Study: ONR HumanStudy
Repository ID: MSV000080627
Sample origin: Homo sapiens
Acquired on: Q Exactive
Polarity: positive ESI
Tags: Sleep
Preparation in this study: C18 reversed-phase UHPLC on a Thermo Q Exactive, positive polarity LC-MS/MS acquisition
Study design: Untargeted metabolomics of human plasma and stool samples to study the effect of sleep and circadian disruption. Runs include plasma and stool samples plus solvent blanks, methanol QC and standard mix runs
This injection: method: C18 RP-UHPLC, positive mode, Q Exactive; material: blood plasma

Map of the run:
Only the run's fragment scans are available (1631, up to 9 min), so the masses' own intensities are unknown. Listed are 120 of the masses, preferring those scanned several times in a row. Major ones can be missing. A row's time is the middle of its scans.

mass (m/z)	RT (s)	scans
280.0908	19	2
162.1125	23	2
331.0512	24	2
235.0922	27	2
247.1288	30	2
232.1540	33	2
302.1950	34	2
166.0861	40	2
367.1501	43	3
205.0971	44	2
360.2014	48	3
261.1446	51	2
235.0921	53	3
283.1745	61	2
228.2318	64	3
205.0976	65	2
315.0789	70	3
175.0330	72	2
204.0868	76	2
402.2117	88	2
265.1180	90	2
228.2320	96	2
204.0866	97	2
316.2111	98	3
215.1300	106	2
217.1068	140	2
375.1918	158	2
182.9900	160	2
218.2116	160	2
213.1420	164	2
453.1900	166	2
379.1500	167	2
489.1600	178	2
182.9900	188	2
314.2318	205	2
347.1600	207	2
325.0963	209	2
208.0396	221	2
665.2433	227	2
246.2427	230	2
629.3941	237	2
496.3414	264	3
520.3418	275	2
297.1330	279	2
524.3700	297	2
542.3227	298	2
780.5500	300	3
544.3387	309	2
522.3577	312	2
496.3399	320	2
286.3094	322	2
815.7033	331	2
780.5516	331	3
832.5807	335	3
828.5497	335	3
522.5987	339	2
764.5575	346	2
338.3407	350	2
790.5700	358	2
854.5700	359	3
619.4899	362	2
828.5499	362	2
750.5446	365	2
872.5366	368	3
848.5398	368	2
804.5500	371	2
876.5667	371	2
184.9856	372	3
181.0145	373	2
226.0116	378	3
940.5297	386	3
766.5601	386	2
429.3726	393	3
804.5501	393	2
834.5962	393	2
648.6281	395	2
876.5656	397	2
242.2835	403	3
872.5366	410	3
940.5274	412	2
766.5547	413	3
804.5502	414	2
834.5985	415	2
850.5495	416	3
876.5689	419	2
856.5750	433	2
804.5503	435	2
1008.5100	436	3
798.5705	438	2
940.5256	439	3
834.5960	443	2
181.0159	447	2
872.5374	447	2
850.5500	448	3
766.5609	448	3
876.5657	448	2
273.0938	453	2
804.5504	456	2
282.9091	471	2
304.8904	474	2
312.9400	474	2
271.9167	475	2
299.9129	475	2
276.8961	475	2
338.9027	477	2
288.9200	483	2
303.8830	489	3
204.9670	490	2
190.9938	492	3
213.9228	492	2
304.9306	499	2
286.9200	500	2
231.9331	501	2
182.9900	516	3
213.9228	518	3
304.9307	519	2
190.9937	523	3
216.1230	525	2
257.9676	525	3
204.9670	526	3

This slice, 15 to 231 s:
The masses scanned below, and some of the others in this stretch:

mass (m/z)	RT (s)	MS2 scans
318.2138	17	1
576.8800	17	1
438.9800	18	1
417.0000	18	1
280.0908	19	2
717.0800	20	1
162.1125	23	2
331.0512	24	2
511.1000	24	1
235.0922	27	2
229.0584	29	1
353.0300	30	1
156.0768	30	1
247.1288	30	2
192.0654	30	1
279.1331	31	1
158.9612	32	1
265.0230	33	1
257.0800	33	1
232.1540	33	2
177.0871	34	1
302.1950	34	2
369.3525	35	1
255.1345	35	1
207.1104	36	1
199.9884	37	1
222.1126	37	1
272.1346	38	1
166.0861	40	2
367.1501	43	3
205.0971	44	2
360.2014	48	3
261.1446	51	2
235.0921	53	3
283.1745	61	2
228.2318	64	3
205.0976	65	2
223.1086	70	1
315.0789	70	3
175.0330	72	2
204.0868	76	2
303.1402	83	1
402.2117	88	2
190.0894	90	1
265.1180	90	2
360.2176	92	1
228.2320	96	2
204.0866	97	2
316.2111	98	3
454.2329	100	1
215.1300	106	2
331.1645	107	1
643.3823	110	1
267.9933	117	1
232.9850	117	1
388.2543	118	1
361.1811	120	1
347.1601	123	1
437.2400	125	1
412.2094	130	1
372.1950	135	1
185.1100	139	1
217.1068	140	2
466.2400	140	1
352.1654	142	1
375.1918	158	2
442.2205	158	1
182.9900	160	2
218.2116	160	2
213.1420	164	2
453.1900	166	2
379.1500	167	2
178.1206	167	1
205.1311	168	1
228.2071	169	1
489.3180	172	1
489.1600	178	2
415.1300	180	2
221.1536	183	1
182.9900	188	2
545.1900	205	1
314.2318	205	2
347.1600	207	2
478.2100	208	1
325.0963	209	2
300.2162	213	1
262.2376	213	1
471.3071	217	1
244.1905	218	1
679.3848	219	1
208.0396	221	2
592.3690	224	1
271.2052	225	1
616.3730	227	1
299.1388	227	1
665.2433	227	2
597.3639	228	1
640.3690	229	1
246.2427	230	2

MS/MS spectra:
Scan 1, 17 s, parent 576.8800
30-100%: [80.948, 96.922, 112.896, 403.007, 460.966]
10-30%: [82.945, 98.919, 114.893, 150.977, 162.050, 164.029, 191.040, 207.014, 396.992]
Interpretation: Reads as inorganic or metal-containing ion.

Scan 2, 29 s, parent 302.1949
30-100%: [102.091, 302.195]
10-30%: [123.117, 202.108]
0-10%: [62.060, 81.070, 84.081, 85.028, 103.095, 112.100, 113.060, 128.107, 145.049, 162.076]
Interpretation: Tentatively CC1(C)CC(OC(=O)CCC(=O)O)CC(C)(C)N1CCO or a related isomer (C15H27NO5, [M+H]+).
Fragment ions:
- 302.195 = precursor
- 202.108 = C9H16NO4+
- 162.076 = C6H12NO4+
- 128.107 = C7H14NO+
- 123.117 = C9H15+
- 102.091 = C5H12NO+
- 85.028 = C4H5O2+
- 81.070 = C6H9+
- 62.060 = C2H8NO+

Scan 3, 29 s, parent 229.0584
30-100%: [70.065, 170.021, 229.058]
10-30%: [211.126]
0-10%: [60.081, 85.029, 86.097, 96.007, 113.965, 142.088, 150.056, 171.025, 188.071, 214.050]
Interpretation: C10H10N2NaO3+; most likely C10H10N2O3 as [M+Na]+. No structure assigned.
Fragment ions:
- 229.058 = precursor
- 170.021 = C8H5NNaO2+
- 96.007 = C2H3NNaO2+
- 85.029 = C4H5O2+
- 70.065 = C4H8N+

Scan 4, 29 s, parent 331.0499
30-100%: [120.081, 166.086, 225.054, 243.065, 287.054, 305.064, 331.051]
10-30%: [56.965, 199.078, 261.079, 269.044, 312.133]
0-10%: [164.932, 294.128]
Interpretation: Reads as metal adduct ion.

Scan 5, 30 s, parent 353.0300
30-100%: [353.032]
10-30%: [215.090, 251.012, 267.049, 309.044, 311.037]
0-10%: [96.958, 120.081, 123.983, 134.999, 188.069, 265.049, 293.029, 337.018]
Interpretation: Low-mass fragments fit 120.081 C8H10N+. Often a marker: 120.081 (phenylalanine immonium); isomers are possible. No confident formula. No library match.

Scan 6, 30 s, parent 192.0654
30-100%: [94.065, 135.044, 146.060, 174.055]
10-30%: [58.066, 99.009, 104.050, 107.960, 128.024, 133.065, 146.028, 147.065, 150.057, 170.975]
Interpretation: C10H10NO3+; most likely C10H9NO3 as [M+H]+. No structure assigned.
Fragment ions:
- 174.055 = C10H8NO2+
- 146.060 = C9H8NO+
- 135.044 = C8H7O2+
- 133.065 = C9H9O+
- 104.050 = C7H6N+
- 99.009 = C4H3O3+
- 94.065 = C6H8N+

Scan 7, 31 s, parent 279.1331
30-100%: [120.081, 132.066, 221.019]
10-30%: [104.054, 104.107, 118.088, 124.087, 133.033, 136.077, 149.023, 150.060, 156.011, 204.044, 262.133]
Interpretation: Likely NC(Cc1ccccc1)C(=O)N1CC(O)CC1C(=O)O or a close isomer (C14H18N2O4, [M+H]+). Class: Carboxylic acids and derivatives.
Fragment ions:
- 262.133 = C14H18N2O3+•
- 149.023 = C8H5O3+
- 132.066 = C5H10NO3+
- 120.081 = C8H10N+
- 104.107 = C5H14NO+

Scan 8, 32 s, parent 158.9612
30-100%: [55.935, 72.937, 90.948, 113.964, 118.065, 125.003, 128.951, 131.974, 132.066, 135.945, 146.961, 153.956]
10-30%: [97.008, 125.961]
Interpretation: Reads as inorganic or metal-containing ion. A better scan would help confirm this.

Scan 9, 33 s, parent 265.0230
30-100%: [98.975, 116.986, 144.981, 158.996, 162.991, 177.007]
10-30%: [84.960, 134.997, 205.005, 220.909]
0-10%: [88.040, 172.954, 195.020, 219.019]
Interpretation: Probably not a sample metabolite as such: calcium adduct ion, CaC7H13O8+.

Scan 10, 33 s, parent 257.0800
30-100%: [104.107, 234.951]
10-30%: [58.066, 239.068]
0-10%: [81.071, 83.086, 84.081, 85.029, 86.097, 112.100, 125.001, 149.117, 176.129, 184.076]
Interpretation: Low-mass fragments fit 104.107 C5H14NO+, 58.066 C3H8N+. Often a marker: 104.107 (choline); isomers are possible. No confident formula. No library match.

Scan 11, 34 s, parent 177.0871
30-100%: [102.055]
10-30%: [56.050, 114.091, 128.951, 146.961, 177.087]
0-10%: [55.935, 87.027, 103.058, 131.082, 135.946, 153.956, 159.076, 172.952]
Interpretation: Tentatively Ethylenediaminediacetic acid, O=C(O)CNCCNCC(=O)O (C6H12N2O4, [M+H]+). Class: Carboxylic acids and derivatives.
Fragment ions:
- 177.087 = precursor
- 159.076 = C6H11N2O3+
- 131.082 = C5H11N2O2+
- 102.055 = C4H8NO2+
- 56.050 = C3H6N+
Possible structures for C6H12N2O4 [M+H]+ (probability):
- Ethylenediaminediacetic acid, O=C(O)CNCCNCC(=O)O 0.61
- 2-amino-4-(2-aminoacetyl)oxybutanoic acid, NCC(=O)OCCC(N)C(=O)O 0.05
- not listed 0.34

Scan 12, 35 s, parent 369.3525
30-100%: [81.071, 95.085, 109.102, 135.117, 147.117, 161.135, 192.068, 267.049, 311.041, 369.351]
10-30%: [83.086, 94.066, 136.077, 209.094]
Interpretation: The ion is C27H45+.

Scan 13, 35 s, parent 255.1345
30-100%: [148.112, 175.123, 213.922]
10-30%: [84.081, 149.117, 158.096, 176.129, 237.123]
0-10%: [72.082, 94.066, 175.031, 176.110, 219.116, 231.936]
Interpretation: Tentatively pyrraline, NC(CCCCn1c(C=O)ccc1CO)C(=O)O (C12H18N2O4, [M+H]+). Class: Carboxylic acids and derivatives.
Fragment ions:
- 237.123 = C12H17N2O3+
- 175.123 = C11H15N2+
- 158.096 = C11H12N+
- 148.112 = C10H14N+
- 94.066 = C6H8N+
- 84.081 = C5H10N+
- 72.082 = C4H10N+
Possible structures for C12H18N2O4 [M+H]+ (probability):
- pyrraline, NC(CCCCn1c(C=O)ccc1CO)C(=O)O 0.68
- not listed 0.32

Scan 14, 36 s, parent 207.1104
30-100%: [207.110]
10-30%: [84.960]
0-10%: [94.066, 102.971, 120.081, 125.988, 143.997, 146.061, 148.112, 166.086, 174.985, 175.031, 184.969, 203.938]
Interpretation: Best ion formula, uncertain: C9H16N2NaO2+. This ion alone may not settle the call.

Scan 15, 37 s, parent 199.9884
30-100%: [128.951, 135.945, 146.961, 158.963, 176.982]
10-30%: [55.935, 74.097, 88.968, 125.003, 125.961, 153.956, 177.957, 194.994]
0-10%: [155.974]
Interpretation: Reads as inorganic or metal-containing ion.

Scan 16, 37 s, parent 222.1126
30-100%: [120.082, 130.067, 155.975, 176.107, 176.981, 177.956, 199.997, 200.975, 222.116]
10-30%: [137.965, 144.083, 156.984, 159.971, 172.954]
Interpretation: Best ion formula, uncertain: C12H16NO3+. Much of the strong signal is not assigned to this ion.

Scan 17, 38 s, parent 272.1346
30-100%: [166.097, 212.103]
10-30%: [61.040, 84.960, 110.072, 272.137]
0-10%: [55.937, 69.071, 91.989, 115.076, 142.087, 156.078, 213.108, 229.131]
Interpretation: Best ion formula, uncertain: C10H18N5O4+.
Fragment ions:
- 272.137 = precursor
- 229.131 = C9H17N4O3+
- 212.103 = C9H14N3O3+
- 166.097 = C8H12N3O+
- 142.087 = C7H12NO2+
- 115.076 = C6H11O2+
- 110.072 = C5H8N3+
- 69.071 = C5H9+

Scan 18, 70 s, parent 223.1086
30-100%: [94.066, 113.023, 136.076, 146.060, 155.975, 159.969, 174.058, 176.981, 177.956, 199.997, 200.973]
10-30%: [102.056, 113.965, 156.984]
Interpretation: The ion is C11H15N2O3+. A better scan would help confirm this. Much of the strong signal is not assigned to this ion.

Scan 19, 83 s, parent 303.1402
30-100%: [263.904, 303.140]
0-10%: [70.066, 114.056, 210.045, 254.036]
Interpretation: Low-mass fragments fit 114.056 C5H8NO2+, 70.066 C4H8N+. No confident formula. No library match.

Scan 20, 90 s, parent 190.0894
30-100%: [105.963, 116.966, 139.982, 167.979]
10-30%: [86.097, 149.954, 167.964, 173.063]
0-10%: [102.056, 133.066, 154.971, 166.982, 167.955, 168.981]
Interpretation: C8H16NO2S+; most likely C8H15NO2S as [M+H]+. No structure assigned. Much of the strong signal is not assigned to this ion.

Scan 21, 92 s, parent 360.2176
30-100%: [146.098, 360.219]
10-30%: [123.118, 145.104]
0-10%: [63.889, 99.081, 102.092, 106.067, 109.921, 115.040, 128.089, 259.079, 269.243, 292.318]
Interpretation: Low-mass fragments fit 123.118 C9H15+, 102.092 C5H12NO+. No confident formula. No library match.

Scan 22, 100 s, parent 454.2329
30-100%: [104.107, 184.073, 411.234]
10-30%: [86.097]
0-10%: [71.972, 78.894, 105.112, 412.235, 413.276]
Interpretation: Low-mass fragments fit 104.107 C5H14NO+, 86.097 C5H12N+. Often a marker: 104.107 (choline); isomers are possible. No confident formula. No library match.

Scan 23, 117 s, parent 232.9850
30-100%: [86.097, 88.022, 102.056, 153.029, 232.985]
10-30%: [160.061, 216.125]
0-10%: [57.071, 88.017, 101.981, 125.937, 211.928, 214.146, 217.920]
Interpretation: Losses from the precursor: SO3 to 153.029. No confident formula. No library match.

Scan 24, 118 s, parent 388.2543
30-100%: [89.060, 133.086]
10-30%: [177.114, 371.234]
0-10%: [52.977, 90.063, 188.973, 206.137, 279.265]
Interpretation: [M+NH4]+ of C16H34O9, probably Octaethylene glycol, OCCOCCOCCOCCOCCOCCOCCOCCO. Class: Organooxygen compounds.
Fragment ions:
- 177.114 = C11H15NO+•
- 133.086 = C6H13O3+
- 89.060 = C4H9O2+
Possible structures for C16H34O9 [M+NH4]+ (probability):
- Octaethylene glycol, OCCOCCOCCOCCOCCOCCOCCOCCO 0.90
- not listed 0.10

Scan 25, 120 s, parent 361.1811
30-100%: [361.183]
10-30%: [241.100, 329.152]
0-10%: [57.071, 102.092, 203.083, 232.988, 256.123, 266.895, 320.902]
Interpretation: Low-mass fragments fit 102.092 C5H12NO+, 57.071 C4H9+. No confident formula. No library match.

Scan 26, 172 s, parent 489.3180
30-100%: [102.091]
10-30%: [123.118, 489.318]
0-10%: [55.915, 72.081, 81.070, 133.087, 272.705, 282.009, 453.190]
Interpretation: Tentative formulas, best first: C24H45N2O8+ 0.10. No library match.

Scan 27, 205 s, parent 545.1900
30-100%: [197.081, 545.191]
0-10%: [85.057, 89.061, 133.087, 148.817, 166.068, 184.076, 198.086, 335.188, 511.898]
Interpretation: Low-mass fragments fit 133.087 C6H13O3+, 89.061 C4H9O2+. No confident formula. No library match.

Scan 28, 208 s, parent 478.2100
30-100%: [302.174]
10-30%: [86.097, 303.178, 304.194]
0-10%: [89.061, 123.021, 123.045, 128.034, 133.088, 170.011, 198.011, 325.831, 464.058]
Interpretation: Best ion formula, uncertain: C24H32NO9+.
Fragment ions:
- 302.174 = C18H24NO3+
- 123.045 = C7H7O2+
- 86.097 = C5H12N+

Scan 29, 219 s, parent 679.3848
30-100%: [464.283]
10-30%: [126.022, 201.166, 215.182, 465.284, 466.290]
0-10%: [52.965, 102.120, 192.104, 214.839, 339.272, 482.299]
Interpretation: C32H59N2O11S+; most likely C32H55NO11S as [M+NH4]+. No structure assigned. Class: Steroids and steroid derivatives.
Fragment ions:
- 464.283 = C22H42NO9+
- 339.272 = C21H39OS+
- 215.182 = C13H27S+
- 201.166 = C12H25S+
- 192.104 = C8H18NO2S+
- 126.022 = C2H8NO3S+
Possible structures for C32H55NO11S [M+NH4]+ (probability):
- CC(CCC(=O)NCCS(=O)(=O)O)C1CCC2C3C(O)CC4CC(OC5OC(CO)C(O)C(O)C5O)CCC4(C)C3CCC12C (in silico) 0.17
- CC(CCC(=O)NCCS(=O)(=O)O)C1CCC2C3C(OC4OC(CO)C(O)C(O)C4O)CC4CC(O)CCC4(C)C3CCC12C (in silico) 0.04
- not listed 0.79

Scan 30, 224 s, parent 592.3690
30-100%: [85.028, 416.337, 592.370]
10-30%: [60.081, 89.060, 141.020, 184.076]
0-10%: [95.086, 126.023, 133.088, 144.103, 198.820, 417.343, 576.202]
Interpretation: C29H54NO11+; most likely C29H53NO11 as [M+H]+. No structure assigned.
Fragment ions:
- 592.370 = precursor
- 416.337 = C23H46NO5+
- 184.076 = C12H10NO+
- 144.103 = C7H14NO2+
- 95.086 = C7H11+
- 89.060 = C4H9O2+
- 85.028 = C4H5O2+
- 60.081 = C3H10N+

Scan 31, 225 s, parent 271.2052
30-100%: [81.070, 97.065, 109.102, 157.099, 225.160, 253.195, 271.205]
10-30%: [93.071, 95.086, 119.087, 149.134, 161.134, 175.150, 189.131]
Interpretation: The ion is C19H27O+. A better scan would help confirm this.

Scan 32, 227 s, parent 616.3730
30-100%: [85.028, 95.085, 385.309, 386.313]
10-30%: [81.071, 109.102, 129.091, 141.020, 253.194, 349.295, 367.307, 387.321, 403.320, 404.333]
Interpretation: Best ion formula, uncertain: C32H55O11+. The selected precursor is its M+1 isotope peak.

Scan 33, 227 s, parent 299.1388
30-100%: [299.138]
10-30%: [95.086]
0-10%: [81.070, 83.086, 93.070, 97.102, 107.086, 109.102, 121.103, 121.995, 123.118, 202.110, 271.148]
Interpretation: Best ion formula, uncertain: C17H19N2O3+. A better scan would help confirm this.
Fragment ions:
- 299.138 = precursor
- 202.110 = C12H14N2O+•
- 123.118 = C9H15+
- 109.102 = C8H13+
- 107.086 = C8H11+
- 97.102 = C7H13+
- 95.086 = C7H11+
- 93.070 = C7H9+
- 83.086 = C6H11+
- 81.070 = C6H9+

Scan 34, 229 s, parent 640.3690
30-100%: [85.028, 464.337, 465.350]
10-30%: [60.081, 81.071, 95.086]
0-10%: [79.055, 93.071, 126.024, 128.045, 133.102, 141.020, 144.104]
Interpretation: C33H54NO11+; most likely C33H53NO11 as [M+H]+. No structure assigned.
Fragment ions:
- 464.337 = C27H46NO5+
- 95.086 = C7H11+
- 93.071 = C7H9+
- 85.028 = C4H5O2+
- 81.071 = C6H9+
- 79.055 = C6H7+
- 60.081 = C3H10N+

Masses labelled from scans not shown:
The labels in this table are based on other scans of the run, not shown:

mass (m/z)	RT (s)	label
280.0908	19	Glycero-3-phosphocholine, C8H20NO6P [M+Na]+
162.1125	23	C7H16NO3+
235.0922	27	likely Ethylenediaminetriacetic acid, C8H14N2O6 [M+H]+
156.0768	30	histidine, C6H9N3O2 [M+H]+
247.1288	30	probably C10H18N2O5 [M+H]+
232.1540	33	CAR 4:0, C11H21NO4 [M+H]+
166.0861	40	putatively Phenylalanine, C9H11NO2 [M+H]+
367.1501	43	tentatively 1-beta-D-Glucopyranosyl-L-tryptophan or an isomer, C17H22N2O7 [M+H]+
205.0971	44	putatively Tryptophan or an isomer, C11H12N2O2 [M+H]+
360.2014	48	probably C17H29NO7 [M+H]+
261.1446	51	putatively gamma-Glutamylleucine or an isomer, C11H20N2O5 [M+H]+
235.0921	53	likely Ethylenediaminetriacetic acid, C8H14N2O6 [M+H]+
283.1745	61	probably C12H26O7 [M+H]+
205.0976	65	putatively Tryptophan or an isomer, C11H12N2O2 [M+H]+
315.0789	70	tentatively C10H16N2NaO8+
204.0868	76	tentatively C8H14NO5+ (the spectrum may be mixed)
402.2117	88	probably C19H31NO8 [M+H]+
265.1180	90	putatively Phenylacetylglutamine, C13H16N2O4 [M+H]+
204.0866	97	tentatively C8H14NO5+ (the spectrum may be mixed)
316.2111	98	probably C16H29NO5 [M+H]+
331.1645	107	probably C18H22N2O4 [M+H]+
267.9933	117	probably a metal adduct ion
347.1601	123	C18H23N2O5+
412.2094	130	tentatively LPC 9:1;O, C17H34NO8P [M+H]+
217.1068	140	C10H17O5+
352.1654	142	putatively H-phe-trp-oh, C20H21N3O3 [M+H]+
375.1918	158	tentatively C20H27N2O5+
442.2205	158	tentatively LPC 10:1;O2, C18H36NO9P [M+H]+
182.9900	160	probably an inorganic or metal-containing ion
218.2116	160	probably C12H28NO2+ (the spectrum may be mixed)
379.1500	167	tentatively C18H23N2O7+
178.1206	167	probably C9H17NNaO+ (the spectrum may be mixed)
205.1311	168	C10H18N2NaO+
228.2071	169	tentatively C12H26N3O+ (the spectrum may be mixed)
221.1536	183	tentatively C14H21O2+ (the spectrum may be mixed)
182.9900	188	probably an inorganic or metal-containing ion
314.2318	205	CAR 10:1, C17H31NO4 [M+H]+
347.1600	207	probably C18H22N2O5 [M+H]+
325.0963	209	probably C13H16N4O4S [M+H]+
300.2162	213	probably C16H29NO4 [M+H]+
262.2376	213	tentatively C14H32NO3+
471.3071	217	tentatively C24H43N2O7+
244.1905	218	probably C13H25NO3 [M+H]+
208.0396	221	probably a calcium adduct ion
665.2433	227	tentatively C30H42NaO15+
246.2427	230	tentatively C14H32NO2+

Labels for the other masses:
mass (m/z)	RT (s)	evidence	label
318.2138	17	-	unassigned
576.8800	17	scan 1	probably an inorganic or metal-containing ion
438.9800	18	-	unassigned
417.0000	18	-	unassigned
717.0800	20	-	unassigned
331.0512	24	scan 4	probably a metal adduct ion
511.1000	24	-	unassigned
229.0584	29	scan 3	probably C10H10N2O3 [M+Na]+
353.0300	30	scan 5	unassigned
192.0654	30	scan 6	probably C10H9NO3 [M+H]+
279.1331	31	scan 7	likely NC(Cc1ccccc1)C(=O)N1CC(O)CC1C(=O)O or an isomer, C14H18N2O4 [M+H]+
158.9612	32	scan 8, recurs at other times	probably an inorganic or metal-containing ion (perhaps background, or a peak's tail)
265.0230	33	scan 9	probably a calcium adduct ion
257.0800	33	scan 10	unassigned
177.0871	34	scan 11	tentatively Ethylenediaminediacetic acid, C6H12N2O4 [M+H]+
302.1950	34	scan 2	tentatively CC1(C)CC(OC(=O)CCC(=O)O)CC(C)(C)N1CCO or an isomer, C15H27NO5 [M+H]+, usually a lab contaminant
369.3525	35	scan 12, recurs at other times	probably C27H45+ (perhaps background, or a peak's tail)
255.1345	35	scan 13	tentatively pyrraline, C12H18N2O4 [M+H]+
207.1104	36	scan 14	tentatively C9H16N2NaO2+
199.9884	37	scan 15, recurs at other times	probably an inorganic or metal-containing ion (perhaps background, or a peak's tail)
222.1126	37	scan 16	tentatively C12H16NO3+ (the spectrum may be mixed)
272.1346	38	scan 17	tentatively C10H18N5O4+
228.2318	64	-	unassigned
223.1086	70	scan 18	probably C11H15N2O3+ (the spectrum may be mixed)
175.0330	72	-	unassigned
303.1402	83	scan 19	unassigned
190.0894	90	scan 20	probably C8H15NO2S [M+H]+ (the spectrum may be mixed)
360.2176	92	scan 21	unassigned
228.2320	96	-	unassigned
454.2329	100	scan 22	unassigned
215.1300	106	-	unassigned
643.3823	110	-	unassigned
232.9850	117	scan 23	unassigned
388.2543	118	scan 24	likely Octaethylene glycol, C16H34O9 [M+NH4]+, usually a lab contaminant
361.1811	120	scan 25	unassigned
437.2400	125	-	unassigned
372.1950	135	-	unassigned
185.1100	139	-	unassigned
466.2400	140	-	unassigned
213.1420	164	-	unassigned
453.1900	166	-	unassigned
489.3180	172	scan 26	unassigned
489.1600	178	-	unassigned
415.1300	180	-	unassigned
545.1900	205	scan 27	unassigned
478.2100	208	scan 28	tentatively C24H32NO9+
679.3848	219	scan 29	probably C32H55NO11S [M+NH4]+
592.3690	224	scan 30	probably C29H53NO11 [M+H]+
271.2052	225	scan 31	probably C19H27O+
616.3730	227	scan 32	perhaps an isotope peak of C32H55O11+
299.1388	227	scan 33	tentatively C17H19N2O3+
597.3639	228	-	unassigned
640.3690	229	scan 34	probably C33H53NO11 [M+H]+